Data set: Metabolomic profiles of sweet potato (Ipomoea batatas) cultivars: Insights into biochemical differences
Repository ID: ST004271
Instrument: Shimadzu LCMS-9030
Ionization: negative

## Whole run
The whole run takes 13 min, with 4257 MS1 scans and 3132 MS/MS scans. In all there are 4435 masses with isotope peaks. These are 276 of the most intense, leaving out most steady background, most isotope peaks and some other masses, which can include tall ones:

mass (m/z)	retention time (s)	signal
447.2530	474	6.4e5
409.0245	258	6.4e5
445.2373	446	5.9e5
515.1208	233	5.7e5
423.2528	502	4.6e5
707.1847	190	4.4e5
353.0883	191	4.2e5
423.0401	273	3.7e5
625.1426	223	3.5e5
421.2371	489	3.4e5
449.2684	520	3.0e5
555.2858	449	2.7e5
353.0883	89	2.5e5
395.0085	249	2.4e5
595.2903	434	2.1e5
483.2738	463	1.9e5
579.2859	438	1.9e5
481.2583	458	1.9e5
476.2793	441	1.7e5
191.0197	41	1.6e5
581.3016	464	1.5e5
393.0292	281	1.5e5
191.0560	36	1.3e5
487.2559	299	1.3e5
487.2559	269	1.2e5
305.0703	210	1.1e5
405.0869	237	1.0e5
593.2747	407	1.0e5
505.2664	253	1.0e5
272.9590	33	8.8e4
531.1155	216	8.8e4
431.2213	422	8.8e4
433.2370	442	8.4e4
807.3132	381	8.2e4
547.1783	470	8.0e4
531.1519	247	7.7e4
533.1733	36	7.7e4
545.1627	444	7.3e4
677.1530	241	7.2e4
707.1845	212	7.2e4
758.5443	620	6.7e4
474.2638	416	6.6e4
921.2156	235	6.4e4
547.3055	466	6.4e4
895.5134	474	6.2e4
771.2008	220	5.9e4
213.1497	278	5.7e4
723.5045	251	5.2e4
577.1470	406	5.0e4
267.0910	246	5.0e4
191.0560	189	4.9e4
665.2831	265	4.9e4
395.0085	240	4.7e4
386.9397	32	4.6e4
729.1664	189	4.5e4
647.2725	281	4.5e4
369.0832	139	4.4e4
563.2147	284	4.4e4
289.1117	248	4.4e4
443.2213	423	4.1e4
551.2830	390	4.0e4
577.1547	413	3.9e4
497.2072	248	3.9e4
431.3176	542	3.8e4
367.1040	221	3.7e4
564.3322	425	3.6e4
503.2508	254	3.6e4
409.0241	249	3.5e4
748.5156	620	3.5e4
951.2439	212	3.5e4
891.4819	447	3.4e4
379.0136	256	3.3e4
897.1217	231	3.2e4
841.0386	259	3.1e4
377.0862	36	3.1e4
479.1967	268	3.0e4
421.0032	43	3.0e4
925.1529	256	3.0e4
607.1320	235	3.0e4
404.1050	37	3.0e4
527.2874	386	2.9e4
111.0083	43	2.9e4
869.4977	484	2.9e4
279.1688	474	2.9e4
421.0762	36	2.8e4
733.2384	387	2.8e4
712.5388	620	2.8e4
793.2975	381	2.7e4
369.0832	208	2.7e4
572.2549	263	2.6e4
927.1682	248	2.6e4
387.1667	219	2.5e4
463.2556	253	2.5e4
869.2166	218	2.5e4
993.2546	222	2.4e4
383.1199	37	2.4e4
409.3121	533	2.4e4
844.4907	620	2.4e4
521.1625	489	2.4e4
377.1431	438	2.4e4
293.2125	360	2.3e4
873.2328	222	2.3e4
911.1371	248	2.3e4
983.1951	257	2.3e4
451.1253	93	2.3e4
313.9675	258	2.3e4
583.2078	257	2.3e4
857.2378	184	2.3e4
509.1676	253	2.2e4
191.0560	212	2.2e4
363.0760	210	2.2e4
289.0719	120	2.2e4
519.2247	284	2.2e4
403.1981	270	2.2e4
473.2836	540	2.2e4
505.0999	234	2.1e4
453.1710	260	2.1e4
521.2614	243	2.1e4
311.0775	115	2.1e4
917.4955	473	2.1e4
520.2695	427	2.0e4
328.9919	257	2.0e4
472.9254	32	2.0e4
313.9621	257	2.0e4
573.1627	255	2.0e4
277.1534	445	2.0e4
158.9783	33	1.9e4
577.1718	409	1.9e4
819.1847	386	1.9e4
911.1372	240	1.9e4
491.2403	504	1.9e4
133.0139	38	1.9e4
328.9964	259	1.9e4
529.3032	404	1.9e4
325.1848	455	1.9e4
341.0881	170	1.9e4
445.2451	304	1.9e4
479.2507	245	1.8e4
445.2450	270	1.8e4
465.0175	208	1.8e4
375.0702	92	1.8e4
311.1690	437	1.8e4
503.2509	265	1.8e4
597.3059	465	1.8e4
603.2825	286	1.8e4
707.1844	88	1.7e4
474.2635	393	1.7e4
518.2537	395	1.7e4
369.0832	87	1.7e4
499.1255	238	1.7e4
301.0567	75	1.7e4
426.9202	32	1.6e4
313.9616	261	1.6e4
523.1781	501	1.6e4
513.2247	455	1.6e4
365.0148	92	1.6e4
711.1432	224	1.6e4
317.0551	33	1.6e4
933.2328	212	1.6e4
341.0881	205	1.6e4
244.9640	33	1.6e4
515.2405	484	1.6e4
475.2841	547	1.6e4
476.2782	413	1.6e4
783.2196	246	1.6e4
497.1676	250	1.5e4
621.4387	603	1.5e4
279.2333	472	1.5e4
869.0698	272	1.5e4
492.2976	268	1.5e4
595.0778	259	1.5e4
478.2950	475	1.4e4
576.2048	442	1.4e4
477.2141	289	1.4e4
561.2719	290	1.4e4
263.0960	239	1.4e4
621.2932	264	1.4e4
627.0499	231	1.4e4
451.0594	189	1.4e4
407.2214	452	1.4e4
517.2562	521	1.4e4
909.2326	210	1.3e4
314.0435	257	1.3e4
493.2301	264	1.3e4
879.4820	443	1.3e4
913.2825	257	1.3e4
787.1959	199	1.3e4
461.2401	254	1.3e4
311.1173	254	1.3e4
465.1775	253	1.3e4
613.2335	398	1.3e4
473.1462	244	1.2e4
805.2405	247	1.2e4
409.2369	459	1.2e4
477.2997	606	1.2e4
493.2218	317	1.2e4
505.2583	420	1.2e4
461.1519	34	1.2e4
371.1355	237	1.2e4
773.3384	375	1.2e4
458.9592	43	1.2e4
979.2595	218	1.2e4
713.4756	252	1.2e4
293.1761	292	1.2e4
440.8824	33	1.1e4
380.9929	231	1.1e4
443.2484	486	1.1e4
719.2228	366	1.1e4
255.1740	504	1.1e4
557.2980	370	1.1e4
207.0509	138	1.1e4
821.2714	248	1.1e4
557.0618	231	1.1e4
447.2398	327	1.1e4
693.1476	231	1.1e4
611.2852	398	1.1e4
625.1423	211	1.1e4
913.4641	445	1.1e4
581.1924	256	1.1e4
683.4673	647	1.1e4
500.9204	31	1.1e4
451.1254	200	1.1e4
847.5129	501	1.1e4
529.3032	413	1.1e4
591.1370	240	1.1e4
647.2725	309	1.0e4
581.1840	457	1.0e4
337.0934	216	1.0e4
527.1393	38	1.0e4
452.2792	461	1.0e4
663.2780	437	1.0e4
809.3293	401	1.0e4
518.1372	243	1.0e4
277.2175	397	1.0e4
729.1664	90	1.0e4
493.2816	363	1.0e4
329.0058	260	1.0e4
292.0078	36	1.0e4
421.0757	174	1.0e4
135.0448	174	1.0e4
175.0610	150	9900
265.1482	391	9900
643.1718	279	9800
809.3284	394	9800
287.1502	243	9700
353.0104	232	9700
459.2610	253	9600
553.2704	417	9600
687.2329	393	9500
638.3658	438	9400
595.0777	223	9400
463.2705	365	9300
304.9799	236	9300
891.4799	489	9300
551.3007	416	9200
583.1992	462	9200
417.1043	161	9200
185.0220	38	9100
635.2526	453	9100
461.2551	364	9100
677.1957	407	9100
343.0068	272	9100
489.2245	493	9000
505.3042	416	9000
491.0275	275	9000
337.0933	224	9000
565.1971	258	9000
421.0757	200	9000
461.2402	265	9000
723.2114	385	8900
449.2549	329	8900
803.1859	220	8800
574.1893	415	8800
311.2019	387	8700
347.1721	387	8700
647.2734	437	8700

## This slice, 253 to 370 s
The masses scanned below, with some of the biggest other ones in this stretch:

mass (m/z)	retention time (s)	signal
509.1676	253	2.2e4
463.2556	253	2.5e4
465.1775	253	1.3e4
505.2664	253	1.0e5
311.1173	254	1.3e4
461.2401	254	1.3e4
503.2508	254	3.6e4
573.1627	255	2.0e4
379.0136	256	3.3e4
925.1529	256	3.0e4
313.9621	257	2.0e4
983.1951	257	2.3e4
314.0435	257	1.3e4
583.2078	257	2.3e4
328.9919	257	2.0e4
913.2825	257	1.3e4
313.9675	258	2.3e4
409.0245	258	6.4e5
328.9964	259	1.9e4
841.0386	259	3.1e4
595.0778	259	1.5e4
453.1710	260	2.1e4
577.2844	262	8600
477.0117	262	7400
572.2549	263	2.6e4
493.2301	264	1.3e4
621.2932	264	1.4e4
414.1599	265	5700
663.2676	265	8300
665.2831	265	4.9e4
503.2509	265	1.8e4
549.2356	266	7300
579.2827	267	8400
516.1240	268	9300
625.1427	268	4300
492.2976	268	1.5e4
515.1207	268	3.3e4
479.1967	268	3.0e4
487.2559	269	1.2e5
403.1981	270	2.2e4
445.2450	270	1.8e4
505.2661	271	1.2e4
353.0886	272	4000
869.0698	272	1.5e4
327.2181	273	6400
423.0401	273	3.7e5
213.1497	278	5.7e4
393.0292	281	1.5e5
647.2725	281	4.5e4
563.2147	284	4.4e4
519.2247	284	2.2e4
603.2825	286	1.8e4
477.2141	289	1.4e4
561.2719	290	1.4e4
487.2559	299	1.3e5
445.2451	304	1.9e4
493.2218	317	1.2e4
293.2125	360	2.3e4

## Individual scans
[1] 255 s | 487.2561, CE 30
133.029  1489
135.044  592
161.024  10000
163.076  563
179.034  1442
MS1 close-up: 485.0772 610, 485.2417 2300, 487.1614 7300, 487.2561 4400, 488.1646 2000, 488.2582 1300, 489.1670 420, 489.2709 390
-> Best ion formula, uncertain: C24H39O10-. The spectrum may be mixed.
Assigned peaks: 133.029 = C8H5O2-; 135.044 = C8H7O2-; 161.024 = C9H5O3-; 163.076 = C10H11O2-; 179.034 = C9H7O4-

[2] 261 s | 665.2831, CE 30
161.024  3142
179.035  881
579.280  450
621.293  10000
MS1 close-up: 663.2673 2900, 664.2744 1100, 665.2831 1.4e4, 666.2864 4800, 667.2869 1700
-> Likely formula C33H46O14 ([M-H]-, ion C33H45O14-). Class: Prenol lipids.
Assigned peaks: 161.024 = C9H5O3-; 179.035 = C9H7O4-; 579.280 = C30H43O11- (loss of C3H2O3); 621.293 = C32H45O12- (loss of CO2)

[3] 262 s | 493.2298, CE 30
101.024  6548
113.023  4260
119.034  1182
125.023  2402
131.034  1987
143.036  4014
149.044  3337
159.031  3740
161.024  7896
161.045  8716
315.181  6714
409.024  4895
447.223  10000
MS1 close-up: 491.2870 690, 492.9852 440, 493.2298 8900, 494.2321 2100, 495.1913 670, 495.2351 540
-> Composition C22H37O12-; not identified further.
Assigned peaks: 101.024 = C4H5O3-; 119.034 = C4H7O4-; 143.036 = C6H7O4-; 149.044 = C5H9O5-; 159.031 = C6H7O5-; 161.024 = C9H5O3-; 161.045 = C6H9O5-; 315.181 = C16H27O6-; 447.223 = C21H35O10- (loss of CH2O2)

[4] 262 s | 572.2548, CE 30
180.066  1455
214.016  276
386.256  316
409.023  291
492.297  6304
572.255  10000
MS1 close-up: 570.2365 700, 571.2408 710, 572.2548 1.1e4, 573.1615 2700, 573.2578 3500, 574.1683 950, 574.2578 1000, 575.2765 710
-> Likely formula C27H43NO10S ([M-H]-, ion C27H42NO10S-). Class: Carboxylic acids and derivatives.
Assigned peaks: 180.066 = C9H10NO3-; 386.256 = C20H36NO6-; 492.297 = C27H42NO7- (loss of SO3); 572.255 = C27H42NO10S- (precursor)

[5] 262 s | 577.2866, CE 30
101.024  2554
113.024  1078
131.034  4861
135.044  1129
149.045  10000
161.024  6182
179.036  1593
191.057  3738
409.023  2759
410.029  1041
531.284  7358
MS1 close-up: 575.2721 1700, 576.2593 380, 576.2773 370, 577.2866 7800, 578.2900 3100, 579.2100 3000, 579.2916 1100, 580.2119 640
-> Small ions: 113.024 C5H5O3-, 101.024 C4H5O3-. Tentative formulas, best first: C28H49O8S2-, score 0.09. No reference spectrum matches.

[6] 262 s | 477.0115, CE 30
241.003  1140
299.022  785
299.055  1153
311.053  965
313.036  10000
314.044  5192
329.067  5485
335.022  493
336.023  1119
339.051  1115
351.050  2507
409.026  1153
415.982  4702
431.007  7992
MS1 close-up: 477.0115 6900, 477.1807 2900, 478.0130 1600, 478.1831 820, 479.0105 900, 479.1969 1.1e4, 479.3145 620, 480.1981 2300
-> Composition C18H14NaO12S-; not identified further. Class: Flavonoids. Another ion of the same compound would help confirm this.
Assigned peaks: 241.003 = C6H9O8S-; 299.055 = C16H11O6-; 311.053 = C15H12NaO6-; 313.036 = C16H9O7-; 314.044 = C16H10O7-•; 329.067 = C17H13O7-; 336.023 = C16H9NaO7-•; 431.007 = C17H12NaO10S- (loss of CH2O2)

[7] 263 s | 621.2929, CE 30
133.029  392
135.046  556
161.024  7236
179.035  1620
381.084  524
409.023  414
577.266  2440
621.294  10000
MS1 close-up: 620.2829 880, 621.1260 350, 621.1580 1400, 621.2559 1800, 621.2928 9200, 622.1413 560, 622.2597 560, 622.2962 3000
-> Appears at about the same time as scan 2, which has this ion among its fragments, so it may be a piece broken off in the ion source. Going by this scan only: Likely formula C32H46O12 ([M-H]-, ion C32H45O12-). Class: Prenol lipids.
Assigned peaks: 133.029 = C8H5O2-; 135.046 = C8H7O2-; 161.024 = C9H5O3-; 179.035 = C9H7O4-; 381.084 = C17H17O10-; 577.266 = C30H41O11- (loss of C2H4O); 621.294 = C32H45O12- (precursor)

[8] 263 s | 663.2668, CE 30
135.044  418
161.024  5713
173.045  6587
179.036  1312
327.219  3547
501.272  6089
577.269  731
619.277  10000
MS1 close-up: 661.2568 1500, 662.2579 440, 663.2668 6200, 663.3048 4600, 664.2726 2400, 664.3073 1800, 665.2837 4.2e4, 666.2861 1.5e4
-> Likely formula C33H44O14 ([M-H]-, ion C33H43O14-).
Assigned peaks: 135.044 = C8H7O2-; 161.024 = C9H5O3-; 173.045 = C7H9O5-; 179.036 = C9H7O4-; 619.277 = C32H43O12- (loss of CO2)

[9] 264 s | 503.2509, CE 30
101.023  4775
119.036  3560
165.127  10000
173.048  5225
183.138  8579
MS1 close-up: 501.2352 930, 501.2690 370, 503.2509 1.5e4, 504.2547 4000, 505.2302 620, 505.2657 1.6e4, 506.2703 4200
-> Best ion formula, uncertain: C24H39O11-. A better scan would help confirm this.

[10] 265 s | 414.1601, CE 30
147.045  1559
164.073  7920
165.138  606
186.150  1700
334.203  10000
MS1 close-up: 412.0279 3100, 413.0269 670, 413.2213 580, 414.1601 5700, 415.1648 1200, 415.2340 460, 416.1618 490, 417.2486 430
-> Likely formula C19H29NO7S ([M-H]-, ion C19H28NO7S-). Class: Carboxylic acids and derivatives.
Assigned peaks: 147.045 = C9H7O2-; 186.150 = C10H20NO2-; 334.203 = C19H28NO4- (loss of SO3)
Chance of each structure for C19H29NO7S [M-H]-: 0.14 O=C(CCCCCCCCCOS(=O)(=O)O)NC(Cc1ccccc1)C(=O)O (in silico); 0.86 none of these

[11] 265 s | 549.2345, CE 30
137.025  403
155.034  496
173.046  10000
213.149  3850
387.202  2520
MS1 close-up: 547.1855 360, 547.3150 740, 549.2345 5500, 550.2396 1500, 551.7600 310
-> Likely formula C28H38O11 ([M-H]-, ion C28H37O11-).
Assigned peaks: 137.025 = C7H5O3-; 155.034 = C7H7O4-; 173.046 = C7H9O5-; 213.149 = C12H21O3-; 387.202 = C19H31O8-

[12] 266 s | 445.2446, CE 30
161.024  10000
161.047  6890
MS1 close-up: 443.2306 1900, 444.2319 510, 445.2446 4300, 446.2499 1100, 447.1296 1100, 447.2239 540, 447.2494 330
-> Best ion formula, uncertain: C22H37O9-. Another ion of the same compound would help confirm this.
Assigned peaks: 161.024 = C9H5O3-

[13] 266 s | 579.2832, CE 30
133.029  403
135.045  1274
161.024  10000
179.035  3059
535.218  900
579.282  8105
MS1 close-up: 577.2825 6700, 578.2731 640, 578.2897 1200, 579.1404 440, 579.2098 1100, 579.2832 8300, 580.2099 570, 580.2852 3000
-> [M-H]- of C30H44O11; a weak lead is CC(C)C1(O)CCC2(C)C(OC3OC(COC(=O)C=Cc4ccc(O)c(O)c4)C(O)C(O)C3O)CCC(C)(O)C2C1 or something close to it. Class: Prenol lipids.
Assigned peaks: 133.029 = C8H5O2-; 135.045 = C8H7O2-; 161.024 = C9H5O3-; 179.035 = C9H7O4-; 535.218 = C27H35O11- (loss of C3H8); 579.282 = C30H43O11- (precursor)
Chance of each structure for C30H44O11 [M-H]-: 0.32 CC(C)C1(O)CCC2(C)C(OC3OC(COC(=O)C=Cc4ccc(O)c(O)c4)C(O)C(O)C3O)CCC(C)(O)C2C1; 0.04 CC(C)C1CCC2(C)C(O)CCC(C)(O)C2C1OC1OC(COC(=O)C=Cc2ccc(O)c(O)c2)C(O)C(O)C1O (in silico); 0.64 none of these

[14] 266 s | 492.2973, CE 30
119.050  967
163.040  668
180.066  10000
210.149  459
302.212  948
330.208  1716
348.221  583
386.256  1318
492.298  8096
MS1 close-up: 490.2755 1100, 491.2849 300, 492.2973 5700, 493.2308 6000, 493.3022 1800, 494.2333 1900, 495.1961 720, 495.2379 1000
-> Likely formula C27H43NO7 ([M-H]-, ion C27H42NO7-). Class: Carboxylic acids and derivatives.
Assigned peaks: 119.050 = C8H7O-; 163.040 = C9H7O3-; 180.066 = C9H10NO3-; 210.149 = C12H20NO2-; 302.212 = C19H28NO2-; 330.208 = C20H28NO3-; 386.256 = C20H36NO6-; 492.298 = C27H42NO7- (precursor)

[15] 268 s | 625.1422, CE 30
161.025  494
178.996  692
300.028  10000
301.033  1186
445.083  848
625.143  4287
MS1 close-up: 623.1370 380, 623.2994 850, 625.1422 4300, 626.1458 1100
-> Likely Quercetin 3-O-sophoroside, O=c1c(OC2OC(CO)C(O)C(O)C2OC2OC(CO)C(O)C(O)C2O)c(-c2ccc(O)c(O)c2)oc2cc(O)cc(O)c12 or a close isomer (C27H30O17, [M-H]-). Class: Flavonoids.
Assigned peaks: 161.025 = C9H5O3-; 300.028 = C15H8O7-•; 445.083 = C14H21O16-; 625.143 = C27H29O17- (precursor)

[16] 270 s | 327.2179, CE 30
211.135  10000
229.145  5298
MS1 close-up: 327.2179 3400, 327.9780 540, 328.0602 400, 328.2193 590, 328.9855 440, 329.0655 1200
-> Composition C18H31O5-; not identified further. A better scan would help confirm this.

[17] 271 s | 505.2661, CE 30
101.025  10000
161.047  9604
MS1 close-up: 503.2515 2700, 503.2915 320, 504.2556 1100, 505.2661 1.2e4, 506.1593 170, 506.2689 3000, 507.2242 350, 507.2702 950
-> Best ion formula, uncertain: C24H41O11-. A better scan would help confirm this.
Assigned peaks: 101.025 = C4H5O3-

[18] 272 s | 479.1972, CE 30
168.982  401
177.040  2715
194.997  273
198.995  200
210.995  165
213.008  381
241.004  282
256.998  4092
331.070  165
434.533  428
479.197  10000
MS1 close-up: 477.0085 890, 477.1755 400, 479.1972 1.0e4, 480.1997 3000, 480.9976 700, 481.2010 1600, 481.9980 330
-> Tentative formulas, best first: C21H37O8P2-, score 0.69. If right, neutral C21H38O8P2, [M-H]-. If C21H37O8P2-: fragment formulas: 331.070 C10H21O8P2-, 256.998 C6H11O7P2-, 241.004 C6H11O6P2-, 213.008 C5H11O5P2-, 194.997 C5H9O4P2-, 168.982 C3H7O4P2-. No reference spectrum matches.

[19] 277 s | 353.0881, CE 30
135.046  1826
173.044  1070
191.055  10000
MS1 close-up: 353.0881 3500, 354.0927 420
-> Chlorogenic Acid, O=C(C=Cc1ccc(O)c(O)c1)OC1CC(O)(C(=O)O)CC(O)C1O or a close isomer (C16H18O9, [M-H]-). Class: Organooxygen compounds.
Assigned peaks: 191.055 = C7H11O6-
Chance of each structure for C16H18O9 [M-H]-: 0.44 Chlorogenic Acid, O=C(C=Cc1ccc(O)c(O)c1)OC1CC(O)(C(=O)O)CC(O)C1O; 0.56 none of these

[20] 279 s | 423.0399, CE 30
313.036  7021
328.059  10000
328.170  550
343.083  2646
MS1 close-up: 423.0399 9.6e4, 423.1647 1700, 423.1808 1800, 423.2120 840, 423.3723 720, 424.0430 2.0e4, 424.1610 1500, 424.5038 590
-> Likely formula C18H16O10S ([M-H]-, ion C18H15O10S-). Class: Flavonoids.
Assigned peaks: 313.036 = C16H9O7-; 328.059 = C17H12O7-•; 343.083 = C18H15O7- (loss of SO3)
Chance of each structure for C18H16O10S [M-H]-: 0.06 Mikanin 3-O-sulfate, COc1ccc(-c2oc3cc(OC)c(OC)c(O)c3c(=O)c2OS(=O)(=O)O)cc1; 0.04 Quercetin 7,3',4'-trimethyl ether 3-sulfate, COc1cc(O)c2c(=O)c(OS(=O)(=O)O)c(-c3ccc(OC)c(OC)c3)oc2c1; 0.04 COc1ccc(-c2oc3cc(OS(=O)(=O)O)c(OC)c(O)c3c(=O)c2OC)cc1 (in silico); 0.86 none of these

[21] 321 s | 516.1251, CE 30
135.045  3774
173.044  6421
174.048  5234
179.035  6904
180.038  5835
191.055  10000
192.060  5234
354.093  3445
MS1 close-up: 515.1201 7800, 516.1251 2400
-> Likely 3,4-di-O-caffeoylquinic acid, O=C(C=Cc1ccc(O)c(O)c1)OC1CC(O)(C(=O)O)CC(O)C1OC(=O)C=Cc1ccc(O)c(O)c1 (C25H24O12, [M-H]-). Class: Organooxygen compounds. What was isolated is the M+1 isotope of that ion.

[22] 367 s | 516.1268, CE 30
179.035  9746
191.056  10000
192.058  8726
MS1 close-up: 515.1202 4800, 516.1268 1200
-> [M-H]- of C25H24O12; best candidate, uncertain: 3,4-di-O-caffeoylquinic acid, O=C(C=Cc1ccc(O)c(O)c1)OC1CC(O)(C(=O)O)CC(O)C1OC(=O)C=Cc1ccc(O)c(O)c1. Class: Organooxygen compounds. What was isolated is the M+1 isotope of that ion.

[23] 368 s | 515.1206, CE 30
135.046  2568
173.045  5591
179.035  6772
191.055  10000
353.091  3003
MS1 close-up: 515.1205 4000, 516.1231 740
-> Likely 3,4-di-O-caffeoylquinic acid, O=C(C=Cc1ccc(O)c(O)c1)OC1CC(O)(C(=O)O)CC(O)C1OC(=O)C=Cc1ccc(O)c(O)c1 (C25H24O12, [M-H]-). Class: Organooxygen compounds.
Assigned peaks: 173.045 = C7H9O5-; 179.035 = C9H7O4- caffeate; 191.055 = C7H11O6- quinate
Chance of each structure for C25H24O12 [M-H]-: 0.70 3,4-di-O-caffeoylquinic acid, O=C(C=Cc1ccc(O)c(O)c1)OC1CC(O)(C(=O)O)CC(O)C1OC(=O)C=Cc1ccc(O)c(O)c1; 0.05 Isochlorogenic acid A, O=C(C=Cc1ccc(O)c(O)c1)OC1CC(O)(C(=O)O)CC(OC(=O)C=Cc2ccc(O)c(O)c2)C1O; 0.25 none of these

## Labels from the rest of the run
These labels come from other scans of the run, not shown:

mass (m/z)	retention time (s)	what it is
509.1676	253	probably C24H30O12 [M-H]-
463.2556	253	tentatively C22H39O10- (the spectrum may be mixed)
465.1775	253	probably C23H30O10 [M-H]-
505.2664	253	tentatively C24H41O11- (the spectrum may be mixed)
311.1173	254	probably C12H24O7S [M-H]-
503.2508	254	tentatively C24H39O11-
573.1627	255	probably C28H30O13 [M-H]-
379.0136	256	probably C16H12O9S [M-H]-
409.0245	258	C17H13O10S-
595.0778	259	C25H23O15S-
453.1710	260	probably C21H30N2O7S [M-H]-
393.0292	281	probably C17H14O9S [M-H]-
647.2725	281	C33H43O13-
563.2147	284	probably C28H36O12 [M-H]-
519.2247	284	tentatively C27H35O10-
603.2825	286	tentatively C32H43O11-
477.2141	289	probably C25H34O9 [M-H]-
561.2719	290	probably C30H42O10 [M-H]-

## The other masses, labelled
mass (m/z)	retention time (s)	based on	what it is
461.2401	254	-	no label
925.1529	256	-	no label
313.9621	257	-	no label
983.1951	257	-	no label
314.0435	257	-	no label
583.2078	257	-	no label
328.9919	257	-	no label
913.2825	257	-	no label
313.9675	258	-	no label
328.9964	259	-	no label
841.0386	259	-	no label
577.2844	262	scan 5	no label
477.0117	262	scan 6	probably C18H14NaO12S-
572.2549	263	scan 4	probably C27H43NO10S [M-H]-
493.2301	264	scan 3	C22H37O12-
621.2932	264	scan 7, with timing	C32H45O12-, probably an in-source fragment of the molecule that gives 665.2831 (C33H46O14)
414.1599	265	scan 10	probably C19H29NO7S [M-H]-
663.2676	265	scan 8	probably C33H44O14 [M-H]-
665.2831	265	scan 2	probably C33H46O14 [M-H]-
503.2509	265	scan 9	tentatively C24H39O11-
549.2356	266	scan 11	probably C28H38O11 [M-H]-
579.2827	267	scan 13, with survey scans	probably an isotope peak of 577.2844, and not the ion that its scan alone suggests
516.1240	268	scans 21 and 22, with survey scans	probably an isotope peak of 515.1207
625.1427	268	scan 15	likely Quercetin 3-O-sophoroside or an isomer, C27H30O17 [M-H]-
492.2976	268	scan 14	probably C27H43NO7 [M-H]-
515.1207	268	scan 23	likely 3,4-di-O-caffeoylquinic acid, C25H24O12 [M-H]-
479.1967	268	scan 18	no label
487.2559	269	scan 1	tentatively C24H39O10- (the spectrum may be mixed)
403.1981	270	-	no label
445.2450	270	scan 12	tentatively C22H37O9-
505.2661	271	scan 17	tentatively C24H41O11-
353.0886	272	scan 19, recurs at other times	Chlorogenic Acid or an isomer, C16H18O9 [M-H]- (perhaps background, or a peak's tail)
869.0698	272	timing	probably [2M+Na-2H]- of the molecule that gives 423.0401 (C18H16O10S)
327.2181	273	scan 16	probably C18H31O5-
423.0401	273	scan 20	probably C18H16O10S [M-H]-
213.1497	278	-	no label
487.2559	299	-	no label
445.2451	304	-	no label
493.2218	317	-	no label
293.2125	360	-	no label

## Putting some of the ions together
- At 265 s, 2 masses probably come from one molecule, C33H46O14: 665.2831 [M-H]- and 621.2932 fragment.
- At 273 s, 2 masses probably come from one molecule, C18H16O10S: 423.0401 [M-H]- and 869.0698 [2M+Na-2H]-.